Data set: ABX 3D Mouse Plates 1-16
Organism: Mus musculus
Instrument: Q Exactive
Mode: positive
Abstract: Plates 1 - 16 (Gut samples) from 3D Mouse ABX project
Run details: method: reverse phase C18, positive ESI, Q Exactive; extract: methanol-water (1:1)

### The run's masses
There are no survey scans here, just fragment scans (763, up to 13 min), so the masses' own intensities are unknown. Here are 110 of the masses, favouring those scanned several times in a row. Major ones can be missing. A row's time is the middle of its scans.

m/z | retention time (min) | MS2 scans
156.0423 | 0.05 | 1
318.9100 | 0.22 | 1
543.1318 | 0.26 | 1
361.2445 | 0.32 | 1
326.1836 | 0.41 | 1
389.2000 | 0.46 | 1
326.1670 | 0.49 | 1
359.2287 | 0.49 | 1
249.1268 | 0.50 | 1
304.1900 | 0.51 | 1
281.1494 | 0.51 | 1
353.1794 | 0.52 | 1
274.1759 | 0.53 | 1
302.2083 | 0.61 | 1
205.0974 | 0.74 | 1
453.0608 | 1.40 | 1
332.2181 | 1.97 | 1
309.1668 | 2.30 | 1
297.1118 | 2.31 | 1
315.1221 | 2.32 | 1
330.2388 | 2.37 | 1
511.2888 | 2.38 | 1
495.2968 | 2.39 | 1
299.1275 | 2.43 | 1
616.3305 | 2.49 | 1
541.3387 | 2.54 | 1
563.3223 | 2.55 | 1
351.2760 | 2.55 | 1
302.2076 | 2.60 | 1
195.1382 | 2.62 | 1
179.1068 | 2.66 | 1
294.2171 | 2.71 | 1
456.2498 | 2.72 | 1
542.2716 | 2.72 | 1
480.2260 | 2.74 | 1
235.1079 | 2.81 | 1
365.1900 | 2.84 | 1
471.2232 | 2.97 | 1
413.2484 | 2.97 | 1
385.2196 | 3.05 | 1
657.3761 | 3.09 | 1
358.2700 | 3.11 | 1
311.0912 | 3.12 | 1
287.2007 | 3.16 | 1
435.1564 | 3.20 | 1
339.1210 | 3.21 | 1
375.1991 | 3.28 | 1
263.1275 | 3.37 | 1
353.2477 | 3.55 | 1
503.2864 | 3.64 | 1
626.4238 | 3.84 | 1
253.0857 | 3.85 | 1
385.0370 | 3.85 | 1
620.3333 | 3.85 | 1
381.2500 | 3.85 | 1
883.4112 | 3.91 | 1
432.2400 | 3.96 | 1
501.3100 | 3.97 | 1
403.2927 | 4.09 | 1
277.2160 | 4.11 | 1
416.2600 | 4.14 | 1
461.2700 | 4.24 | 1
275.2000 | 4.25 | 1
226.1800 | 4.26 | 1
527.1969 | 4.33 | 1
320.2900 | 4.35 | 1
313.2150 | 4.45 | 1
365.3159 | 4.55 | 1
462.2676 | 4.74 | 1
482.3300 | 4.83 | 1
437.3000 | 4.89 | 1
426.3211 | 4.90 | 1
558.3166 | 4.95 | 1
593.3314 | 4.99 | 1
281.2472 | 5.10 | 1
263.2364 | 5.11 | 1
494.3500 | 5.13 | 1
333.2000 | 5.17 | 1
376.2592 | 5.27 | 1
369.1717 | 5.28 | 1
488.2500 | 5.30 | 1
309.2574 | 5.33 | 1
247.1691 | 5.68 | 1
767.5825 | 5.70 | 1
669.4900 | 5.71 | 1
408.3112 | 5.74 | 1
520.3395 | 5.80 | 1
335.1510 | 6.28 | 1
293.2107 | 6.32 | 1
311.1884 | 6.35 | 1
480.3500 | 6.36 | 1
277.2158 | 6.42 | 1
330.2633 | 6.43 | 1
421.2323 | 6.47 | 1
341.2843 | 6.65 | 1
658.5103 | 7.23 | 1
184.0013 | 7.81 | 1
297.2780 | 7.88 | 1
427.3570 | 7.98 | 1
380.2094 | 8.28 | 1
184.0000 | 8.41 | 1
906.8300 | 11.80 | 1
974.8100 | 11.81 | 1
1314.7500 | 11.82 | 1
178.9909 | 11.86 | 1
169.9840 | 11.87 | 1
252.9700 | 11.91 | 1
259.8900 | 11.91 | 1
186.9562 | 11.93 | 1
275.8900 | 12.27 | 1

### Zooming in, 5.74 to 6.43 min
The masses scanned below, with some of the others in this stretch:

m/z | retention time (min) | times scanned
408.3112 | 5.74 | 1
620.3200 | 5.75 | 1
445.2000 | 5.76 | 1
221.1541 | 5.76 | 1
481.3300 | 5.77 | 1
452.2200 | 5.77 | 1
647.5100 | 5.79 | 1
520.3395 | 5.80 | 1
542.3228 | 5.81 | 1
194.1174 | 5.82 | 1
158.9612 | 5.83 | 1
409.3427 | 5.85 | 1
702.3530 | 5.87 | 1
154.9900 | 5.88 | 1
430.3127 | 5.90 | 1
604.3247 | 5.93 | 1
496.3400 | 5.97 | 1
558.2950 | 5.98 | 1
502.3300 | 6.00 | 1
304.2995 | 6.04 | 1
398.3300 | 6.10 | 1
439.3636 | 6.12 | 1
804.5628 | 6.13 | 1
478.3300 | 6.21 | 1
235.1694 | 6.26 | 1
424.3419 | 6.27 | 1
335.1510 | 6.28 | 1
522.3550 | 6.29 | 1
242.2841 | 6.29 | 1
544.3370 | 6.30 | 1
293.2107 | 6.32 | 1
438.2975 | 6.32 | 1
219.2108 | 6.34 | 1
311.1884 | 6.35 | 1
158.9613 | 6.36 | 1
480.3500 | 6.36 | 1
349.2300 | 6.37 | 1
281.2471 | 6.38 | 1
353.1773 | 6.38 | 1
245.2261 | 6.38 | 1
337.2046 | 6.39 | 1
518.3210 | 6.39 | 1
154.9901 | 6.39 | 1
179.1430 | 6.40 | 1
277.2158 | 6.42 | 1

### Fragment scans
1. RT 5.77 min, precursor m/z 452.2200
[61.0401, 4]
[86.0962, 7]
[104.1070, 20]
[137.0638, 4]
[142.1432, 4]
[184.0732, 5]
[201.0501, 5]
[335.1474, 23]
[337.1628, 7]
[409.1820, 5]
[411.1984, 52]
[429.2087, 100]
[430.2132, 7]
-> Fragments with one fitting formula: 104.1070 C5H14NO+, 86.0962 C5H12N+. Often a marker: 104.1070 (choline); isomers are possible.

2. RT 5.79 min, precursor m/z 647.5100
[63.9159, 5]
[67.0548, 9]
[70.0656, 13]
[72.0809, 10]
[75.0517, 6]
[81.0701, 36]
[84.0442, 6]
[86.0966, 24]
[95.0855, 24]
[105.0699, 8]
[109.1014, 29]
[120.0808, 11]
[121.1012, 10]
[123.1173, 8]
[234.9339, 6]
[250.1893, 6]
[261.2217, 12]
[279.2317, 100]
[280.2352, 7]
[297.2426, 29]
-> Fragments with one fitting formula: 123.1173 C9H15+, 121.1012 C9H13+, 120.0808 C8H10N+, 109.1014 C8H13+, 105.0699 C8H9+, 95.0855 C7H11+, 86.0966 C5H12N+, 84.0442 C4H6NO+, 81.0701 C6H9+, 72.0809 C4H10N+, 70.0656 C4H8N+, 67.0548 C5H7+. Often a marker: 86.0966 (leucine or isoleucine immonium); isomers are possible. Tentative formulas, best first: C37H67N4O5+, score 0.24.

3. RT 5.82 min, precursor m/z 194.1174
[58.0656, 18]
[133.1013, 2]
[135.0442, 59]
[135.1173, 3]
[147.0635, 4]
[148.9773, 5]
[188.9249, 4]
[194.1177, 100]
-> [M]+ of C11H16NO2; best candidate, uncertain: (4-carboxyphenyl)methyl-trimethylazanium, C[N+](C)(C)Cc1ccc(C(=O)O)cc1.
Peak assignments: 58.0656 C3H8N+; 135.0442 C8H7O2+ (loss of C3H9N); 135.1173 C10H15+ (loss of CHNO2); 194.1177 C11H16NO2+ precursor
Structure candidates for C11H16NO2 [M]+, most likely first: 0.56 (4-carboxyphenyl)methyl-trimethylazanium, C[N+](C)(C)Cc1ccc(C(=O)O)cc1; 0.06 (3-carboxyphenyl)methyl-trimethylazanium, C[N+](C)(C)Cc1cccc(C(=O)O)c1; 0.38 other

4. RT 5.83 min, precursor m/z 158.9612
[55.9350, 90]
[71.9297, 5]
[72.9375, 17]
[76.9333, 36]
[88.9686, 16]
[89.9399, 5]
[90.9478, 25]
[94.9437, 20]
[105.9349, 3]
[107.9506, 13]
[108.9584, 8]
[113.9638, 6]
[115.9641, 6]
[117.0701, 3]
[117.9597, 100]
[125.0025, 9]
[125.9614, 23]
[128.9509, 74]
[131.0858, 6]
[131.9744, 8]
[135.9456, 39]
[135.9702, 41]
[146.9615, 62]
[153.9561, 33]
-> Reads as inorganic or metal-containing ion.

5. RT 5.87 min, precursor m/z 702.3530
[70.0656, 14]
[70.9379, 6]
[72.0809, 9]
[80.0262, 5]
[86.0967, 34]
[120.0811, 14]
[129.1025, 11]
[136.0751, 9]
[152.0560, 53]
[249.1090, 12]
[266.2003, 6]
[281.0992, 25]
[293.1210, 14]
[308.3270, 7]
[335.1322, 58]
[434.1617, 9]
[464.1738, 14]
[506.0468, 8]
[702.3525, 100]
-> Tentative composition C33H53N5NaO8S+. This scan alone may not settle the call.
Peak assignments: 70.0656 C4H8N+; 72.0809 C4H10N+; 86.0967 C5H12N+; 120.0811 C8H10N+; 129.1025 C6H13N2O+; 136.0751 C8H10NO+; 266.2003 C10H28N5OS+; 434.1617 C20H29NNaO6S+; 702.3525 C33H53N5NaO8S+ precursor

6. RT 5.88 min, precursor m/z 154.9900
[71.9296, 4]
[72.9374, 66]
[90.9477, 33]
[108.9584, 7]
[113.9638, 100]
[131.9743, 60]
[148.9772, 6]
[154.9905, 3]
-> Reads as inorganic or metal-containing ion.

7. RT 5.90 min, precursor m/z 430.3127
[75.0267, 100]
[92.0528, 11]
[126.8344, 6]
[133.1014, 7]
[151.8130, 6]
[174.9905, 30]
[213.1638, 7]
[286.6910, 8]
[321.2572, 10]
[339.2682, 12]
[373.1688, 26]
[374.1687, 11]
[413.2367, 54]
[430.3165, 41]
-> C27H44NOS+; most likely C27H47NO3S as [M+H-2H2O]+. No structure assigned. This scan alone may not settle the call.
Peak assignments: 75.0267 C3H7S+; 92.0528 C3H10NS+; 133.1014 C10H13+; 213.1638 C16H21+; 321.2572 C24H33+; 339.2682 C24H35O+ (loss of C3H9NS); 430.3165 C27H44NOS+ precursor
Structure candidates for C27H47NO3S [M+H-2H2O]+, most likely first: 0.17 CSCCNC(=O)CCC(C)C1CCC2C3C(O)CC4CC(O)CCC4(C)C3CCC12C; 0.08 CSCCNC(=O)CCC(C)C1CCC2C3CC(O)C4CC(O)CCC4(C)C3CCC12C (in silico); 0.03 CSCCNC(=O)CCC(C)C1CCC2C3CCC4CC(O)CCC4(C)C3CC(O)C12C; 0.72 other

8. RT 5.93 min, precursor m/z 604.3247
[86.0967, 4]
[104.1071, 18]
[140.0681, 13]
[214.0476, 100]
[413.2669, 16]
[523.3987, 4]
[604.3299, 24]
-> C34H47NNaO7+; most likely C34H47NO7 as [M+Na]+. No structure assigned.
Peak assignments: 104.1071 C5H14NO+; 140.0681 C5H11NNaO2+; 214.0476 C10H9NNaO3+; 413.2669 C24H38NaO4+; 604.3299 C34H47NNaO7+ precursor
Structure candidates for C34H47NO7 [M+Na]+, most likely first: 0.17 CC(CCC(=O)O)C1CCC2C3C(O)CC4CC(OC(=O)CC5C(=O)Nc6ccccc65)CCC4(C)C3CC(O)C12C (in silico); 0.83 other

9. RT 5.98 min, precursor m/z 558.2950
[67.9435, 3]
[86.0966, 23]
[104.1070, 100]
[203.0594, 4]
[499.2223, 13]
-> A weak lead: LPC 18:2, C26H50NO7P, [M+K]+.
Peak assignments: 86.0966 C5H12N+; 104.1070 C5H14NO+; 499.2223 C23H41KO7P+ (loss of C3H9N)

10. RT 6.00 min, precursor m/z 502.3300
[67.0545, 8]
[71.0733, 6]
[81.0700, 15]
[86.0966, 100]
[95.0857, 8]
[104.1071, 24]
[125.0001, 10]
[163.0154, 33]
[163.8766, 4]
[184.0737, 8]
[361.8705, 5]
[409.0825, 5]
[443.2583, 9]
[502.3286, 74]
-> C26H49NO6P+; most likely C26H48NO6P as [M+H]+. No structure assigned. Class: Glycerophospholipids.
Peak assignments: 67.0545 C5H7+; 81.0700 C6H9+; 86.0966 C5H12N+; 95.0857 C7H11+; 104.1071 C5H14NO+; 125.0001 C2H6O4P+; 163.0154 C5H8O4P+; 184.0737 C5H15NO4P+; 502.3286 C26H49NO6P+ precursor

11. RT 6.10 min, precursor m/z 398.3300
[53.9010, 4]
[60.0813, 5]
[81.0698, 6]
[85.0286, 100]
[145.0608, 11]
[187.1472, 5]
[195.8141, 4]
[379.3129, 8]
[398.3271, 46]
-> Fragments with one fitting formula: 145.0608 C5H9N2O3+, 85.0286 C4H5O2+, 81.0698 C6H9+. Often a marker: 85.0286 (the acylcarnitine marker); isomers are possible.

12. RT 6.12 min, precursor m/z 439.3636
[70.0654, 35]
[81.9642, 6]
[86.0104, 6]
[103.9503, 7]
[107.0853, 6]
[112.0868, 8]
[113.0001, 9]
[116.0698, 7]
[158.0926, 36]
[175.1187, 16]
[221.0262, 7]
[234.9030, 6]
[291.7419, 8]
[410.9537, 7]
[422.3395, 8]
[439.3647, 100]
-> Likely the lipid FA 18:1 amide of arginine (C24H46N4O3, [M+H]+). This scan alone may not settle the call.
Peak assignments: 70.0654 C4H8N+; 107.0853 C8H11+; 112.0868 C5H10N3+; 116.0698 C5H10NO2+; 158.0926 C6H12N3O2+; 175.1187 C6H15N4O2+; 422.3395 C24H44N3O3+ (loss of NH3); 439.3647 C24H47N4O3+ precursor

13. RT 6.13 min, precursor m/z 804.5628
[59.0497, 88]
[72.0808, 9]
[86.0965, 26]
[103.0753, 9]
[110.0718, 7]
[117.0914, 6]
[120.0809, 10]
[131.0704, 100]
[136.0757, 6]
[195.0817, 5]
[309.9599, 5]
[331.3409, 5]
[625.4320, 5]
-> Tentative composition C39H82NO15+.
Peak assignments: 59.0497 C3H7O+; 103.0753 C5H11O2+; 117.0914 C6H13O2+; 131.0704 C6H11O3+

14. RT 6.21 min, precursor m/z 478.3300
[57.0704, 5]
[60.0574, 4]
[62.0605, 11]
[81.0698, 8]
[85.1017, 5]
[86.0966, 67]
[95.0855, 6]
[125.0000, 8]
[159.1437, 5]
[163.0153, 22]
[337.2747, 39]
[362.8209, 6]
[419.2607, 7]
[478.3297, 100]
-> Likely the lipid LPC 16:0 (C24H50NO7P, [M+H-H2O]+).
Peak assignments: 57.0704 C4H9+; 62.0605 C2H8NO+; 81.0698 C6H9+; 85.1017 C6H13+; 86.0966 C5H12N+; 95.0855 C7H11+; 125.0000 C2H6O4P+; 163.0153 C5H8O4P+; 337.2747 C21H37O3+; 478.3297 C24H49NO6P+ precursor

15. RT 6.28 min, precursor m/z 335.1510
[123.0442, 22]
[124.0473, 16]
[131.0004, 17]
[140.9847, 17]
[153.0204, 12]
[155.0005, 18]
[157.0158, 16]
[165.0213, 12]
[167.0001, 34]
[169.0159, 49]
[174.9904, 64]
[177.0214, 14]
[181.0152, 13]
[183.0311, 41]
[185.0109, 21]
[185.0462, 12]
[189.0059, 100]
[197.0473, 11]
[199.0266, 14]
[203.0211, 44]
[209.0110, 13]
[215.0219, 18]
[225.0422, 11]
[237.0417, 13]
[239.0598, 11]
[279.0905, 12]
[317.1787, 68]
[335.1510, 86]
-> Reads as nickel adduct ion (NiC16H27N3O+). This scan alone may not settle the call.

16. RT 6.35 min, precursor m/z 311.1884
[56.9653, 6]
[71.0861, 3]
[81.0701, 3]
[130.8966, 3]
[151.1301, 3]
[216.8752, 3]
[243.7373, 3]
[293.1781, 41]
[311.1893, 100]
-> Mass differences fit H2O to 293.1781. Fragments with one fitting formula: 81.0701 C6H9+, 71.0861 C5H11+. Tentative formulas, best first: C16H28N2O2P+, score 0.60. The first would be C16H27N2O2P as [M+H]+.

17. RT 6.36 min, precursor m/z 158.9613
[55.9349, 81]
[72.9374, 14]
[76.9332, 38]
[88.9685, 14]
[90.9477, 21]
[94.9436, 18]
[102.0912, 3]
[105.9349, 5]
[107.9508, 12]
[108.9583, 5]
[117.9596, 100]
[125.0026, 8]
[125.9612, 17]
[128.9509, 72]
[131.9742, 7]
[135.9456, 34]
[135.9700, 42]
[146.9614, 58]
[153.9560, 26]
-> Reads as salt cluster ion.

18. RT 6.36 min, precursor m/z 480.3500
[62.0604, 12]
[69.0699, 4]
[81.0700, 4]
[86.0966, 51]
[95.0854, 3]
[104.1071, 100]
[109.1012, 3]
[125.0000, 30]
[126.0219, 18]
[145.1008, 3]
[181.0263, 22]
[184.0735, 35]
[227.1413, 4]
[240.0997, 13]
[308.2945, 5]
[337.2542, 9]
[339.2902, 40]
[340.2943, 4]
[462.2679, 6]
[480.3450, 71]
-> Fragments with one fitting formula: 104.1071 C5H14NO+, 86.0966 C5H12N+, 62.0604 C2H8NO+. Often a marker: 104.1071 (choline); isomers are possible.

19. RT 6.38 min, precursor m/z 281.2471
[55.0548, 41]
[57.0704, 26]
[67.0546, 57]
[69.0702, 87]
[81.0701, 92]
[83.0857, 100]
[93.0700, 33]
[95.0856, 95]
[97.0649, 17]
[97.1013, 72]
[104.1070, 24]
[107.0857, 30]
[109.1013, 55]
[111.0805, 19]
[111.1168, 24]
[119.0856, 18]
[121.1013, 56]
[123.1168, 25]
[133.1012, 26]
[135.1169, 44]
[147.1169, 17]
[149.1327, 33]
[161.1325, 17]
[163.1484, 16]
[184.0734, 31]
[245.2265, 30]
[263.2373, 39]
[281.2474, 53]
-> Mass differences fit H2O to 263.2373, 2 H2O to 245.2265. Fragments with one fitting formula: 163.1484 C12H19+, 149.1327 C11H17+, 135.1169 C10H15+, 123.1168 C9H15+, 121.1013 C9H13+, 111.1168 C8H15+, 111.0805 C7H11O+, 109.1013 C8H13+, 107.0857 C8H11+, 97.1013 C7H13+, 97.0649 C6H9O+, 95.0856 C7H11+, 93.0700 C7H9+, 83.0857 C6H11+, 81.0701 C6H9+, 69.0702 C5H9+, 67.0546 C5H7+, 57.0704 C4H9+, 55.0548 C4H7+.

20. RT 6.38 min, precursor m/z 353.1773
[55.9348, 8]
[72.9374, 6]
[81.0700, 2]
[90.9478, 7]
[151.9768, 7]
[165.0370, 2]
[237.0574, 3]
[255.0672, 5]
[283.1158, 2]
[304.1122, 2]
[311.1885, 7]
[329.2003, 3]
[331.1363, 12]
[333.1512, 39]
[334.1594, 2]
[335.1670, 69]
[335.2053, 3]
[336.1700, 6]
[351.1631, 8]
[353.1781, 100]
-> Mass differences fit H2O to 335.1670. Tentative formulas, best first: C20H22FN4O+, score 0.68. The first would be C20H21FN4O as [M+H]+. Under C20H22FN4O+: peaks explained: 335.1670 C20H20FN4+, 255.0672 C13H8FN4O+, 237.0574 C13H6FN4+.

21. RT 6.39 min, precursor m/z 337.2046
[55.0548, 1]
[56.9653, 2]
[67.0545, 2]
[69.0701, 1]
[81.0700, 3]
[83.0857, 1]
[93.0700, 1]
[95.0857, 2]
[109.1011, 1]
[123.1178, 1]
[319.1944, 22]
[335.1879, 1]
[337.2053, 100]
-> Mass differences fit H2O to 319.1944. Fragments with one fitting formula: 95.0857 C7H11+, 81.0700 C6H9+, 67.0545 C5H7+. Tentative formulas, best first: C16H33O5S+, score 0.15.

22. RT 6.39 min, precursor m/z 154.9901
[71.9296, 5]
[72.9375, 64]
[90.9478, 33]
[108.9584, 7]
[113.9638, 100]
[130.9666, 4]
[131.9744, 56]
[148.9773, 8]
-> Reads as inorganic or metal-containing ion.

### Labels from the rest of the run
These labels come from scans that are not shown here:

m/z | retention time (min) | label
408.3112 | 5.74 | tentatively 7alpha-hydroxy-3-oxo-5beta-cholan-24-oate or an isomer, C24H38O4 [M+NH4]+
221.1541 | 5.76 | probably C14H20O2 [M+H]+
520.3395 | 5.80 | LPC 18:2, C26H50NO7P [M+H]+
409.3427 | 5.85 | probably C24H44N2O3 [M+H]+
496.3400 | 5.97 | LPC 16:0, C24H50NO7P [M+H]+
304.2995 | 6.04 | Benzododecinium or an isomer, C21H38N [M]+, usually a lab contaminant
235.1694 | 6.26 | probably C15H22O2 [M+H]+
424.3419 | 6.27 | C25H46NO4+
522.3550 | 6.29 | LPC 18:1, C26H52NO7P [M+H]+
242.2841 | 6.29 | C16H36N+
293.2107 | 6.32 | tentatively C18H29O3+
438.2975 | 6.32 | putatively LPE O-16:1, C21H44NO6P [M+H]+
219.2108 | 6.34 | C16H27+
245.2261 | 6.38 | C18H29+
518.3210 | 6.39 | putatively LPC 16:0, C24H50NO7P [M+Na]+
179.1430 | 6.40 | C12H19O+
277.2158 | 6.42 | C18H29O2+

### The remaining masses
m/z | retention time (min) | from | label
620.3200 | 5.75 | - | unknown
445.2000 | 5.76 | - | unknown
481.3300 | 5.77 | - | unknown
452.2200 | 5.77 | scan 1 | unknown
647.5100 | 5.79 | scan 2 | unknown
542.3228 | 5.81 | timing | probably [M+Na]+ of the molecule that gives 520.3395 (LPC 18:2)
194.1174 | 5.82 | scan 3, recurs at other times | tentatively (4-carboxyphenyl)methyl-trimethylazanium, C11H16NO2 [M]+, usually a lab contaminant (perhaps background, or a peak's tail)
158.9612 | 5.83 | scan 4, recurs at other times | probably an inorganic or metal-containing ion (perhaps background, or a peak's tail)
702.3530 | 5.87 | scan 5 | tentatively C33H53N5NaO8S+
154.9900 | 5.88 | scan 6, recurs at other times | probably an inorganic or metal-containing ion (perhaps background, or a peak's tail)
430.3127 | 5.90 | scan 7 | probably C27H47NO3S [M+H-2H2O]+
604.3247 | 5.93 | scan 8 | probably C34H47NO7 [M+Na]+
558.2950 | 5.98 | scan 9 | tentatively LPC 18:2, C26H50NO7P [M+K]+
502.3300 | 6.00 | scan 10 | probably C26H48NO6P [M+H]+
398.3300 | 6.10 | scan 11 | unknown
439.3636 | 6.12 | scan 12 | likely FA 18:1 amide of arginine, C24H46N4O3 [M+H]+
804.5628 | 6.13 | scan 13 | tentatively C39H82NO15+
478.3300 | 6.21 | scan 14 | likely LPC 16:0, C24H50NO7P [M+H-H2O]+
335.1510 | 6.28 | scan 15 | probably a nickel adduct ion
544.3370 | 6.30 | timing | probably [M+Na]+ of the molecule that gives 522.3550 (LPC 18:1)
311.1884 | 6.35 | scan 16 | unknown
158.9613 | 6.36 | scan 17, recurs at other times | probably a salt cluster ion (perhaps background, or a peak's tail)
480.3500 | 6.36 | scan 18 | unknown
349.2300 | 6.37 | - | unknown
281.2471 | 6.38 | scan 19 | unknown
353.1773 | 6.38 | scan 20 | unknown
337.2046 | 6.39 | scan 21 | unknown
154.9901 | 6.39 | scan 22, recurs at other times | probably an inorganic or metal-containing ion (perhaps background, or a peak's tail)

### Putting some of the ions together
- At 5.80 min, 2 masses probably come from one molecule, LPC 18:2 (C26H50NO7P): 520.3395 [M+H]+ and 542.3228 [M+Na]+.
- At 6.29 min, 2 masses probably come from one molecule, LPC 18:1 (C26H52NO7P): 522.3550 [M+H]+ and 544.3370 [M+Na]+.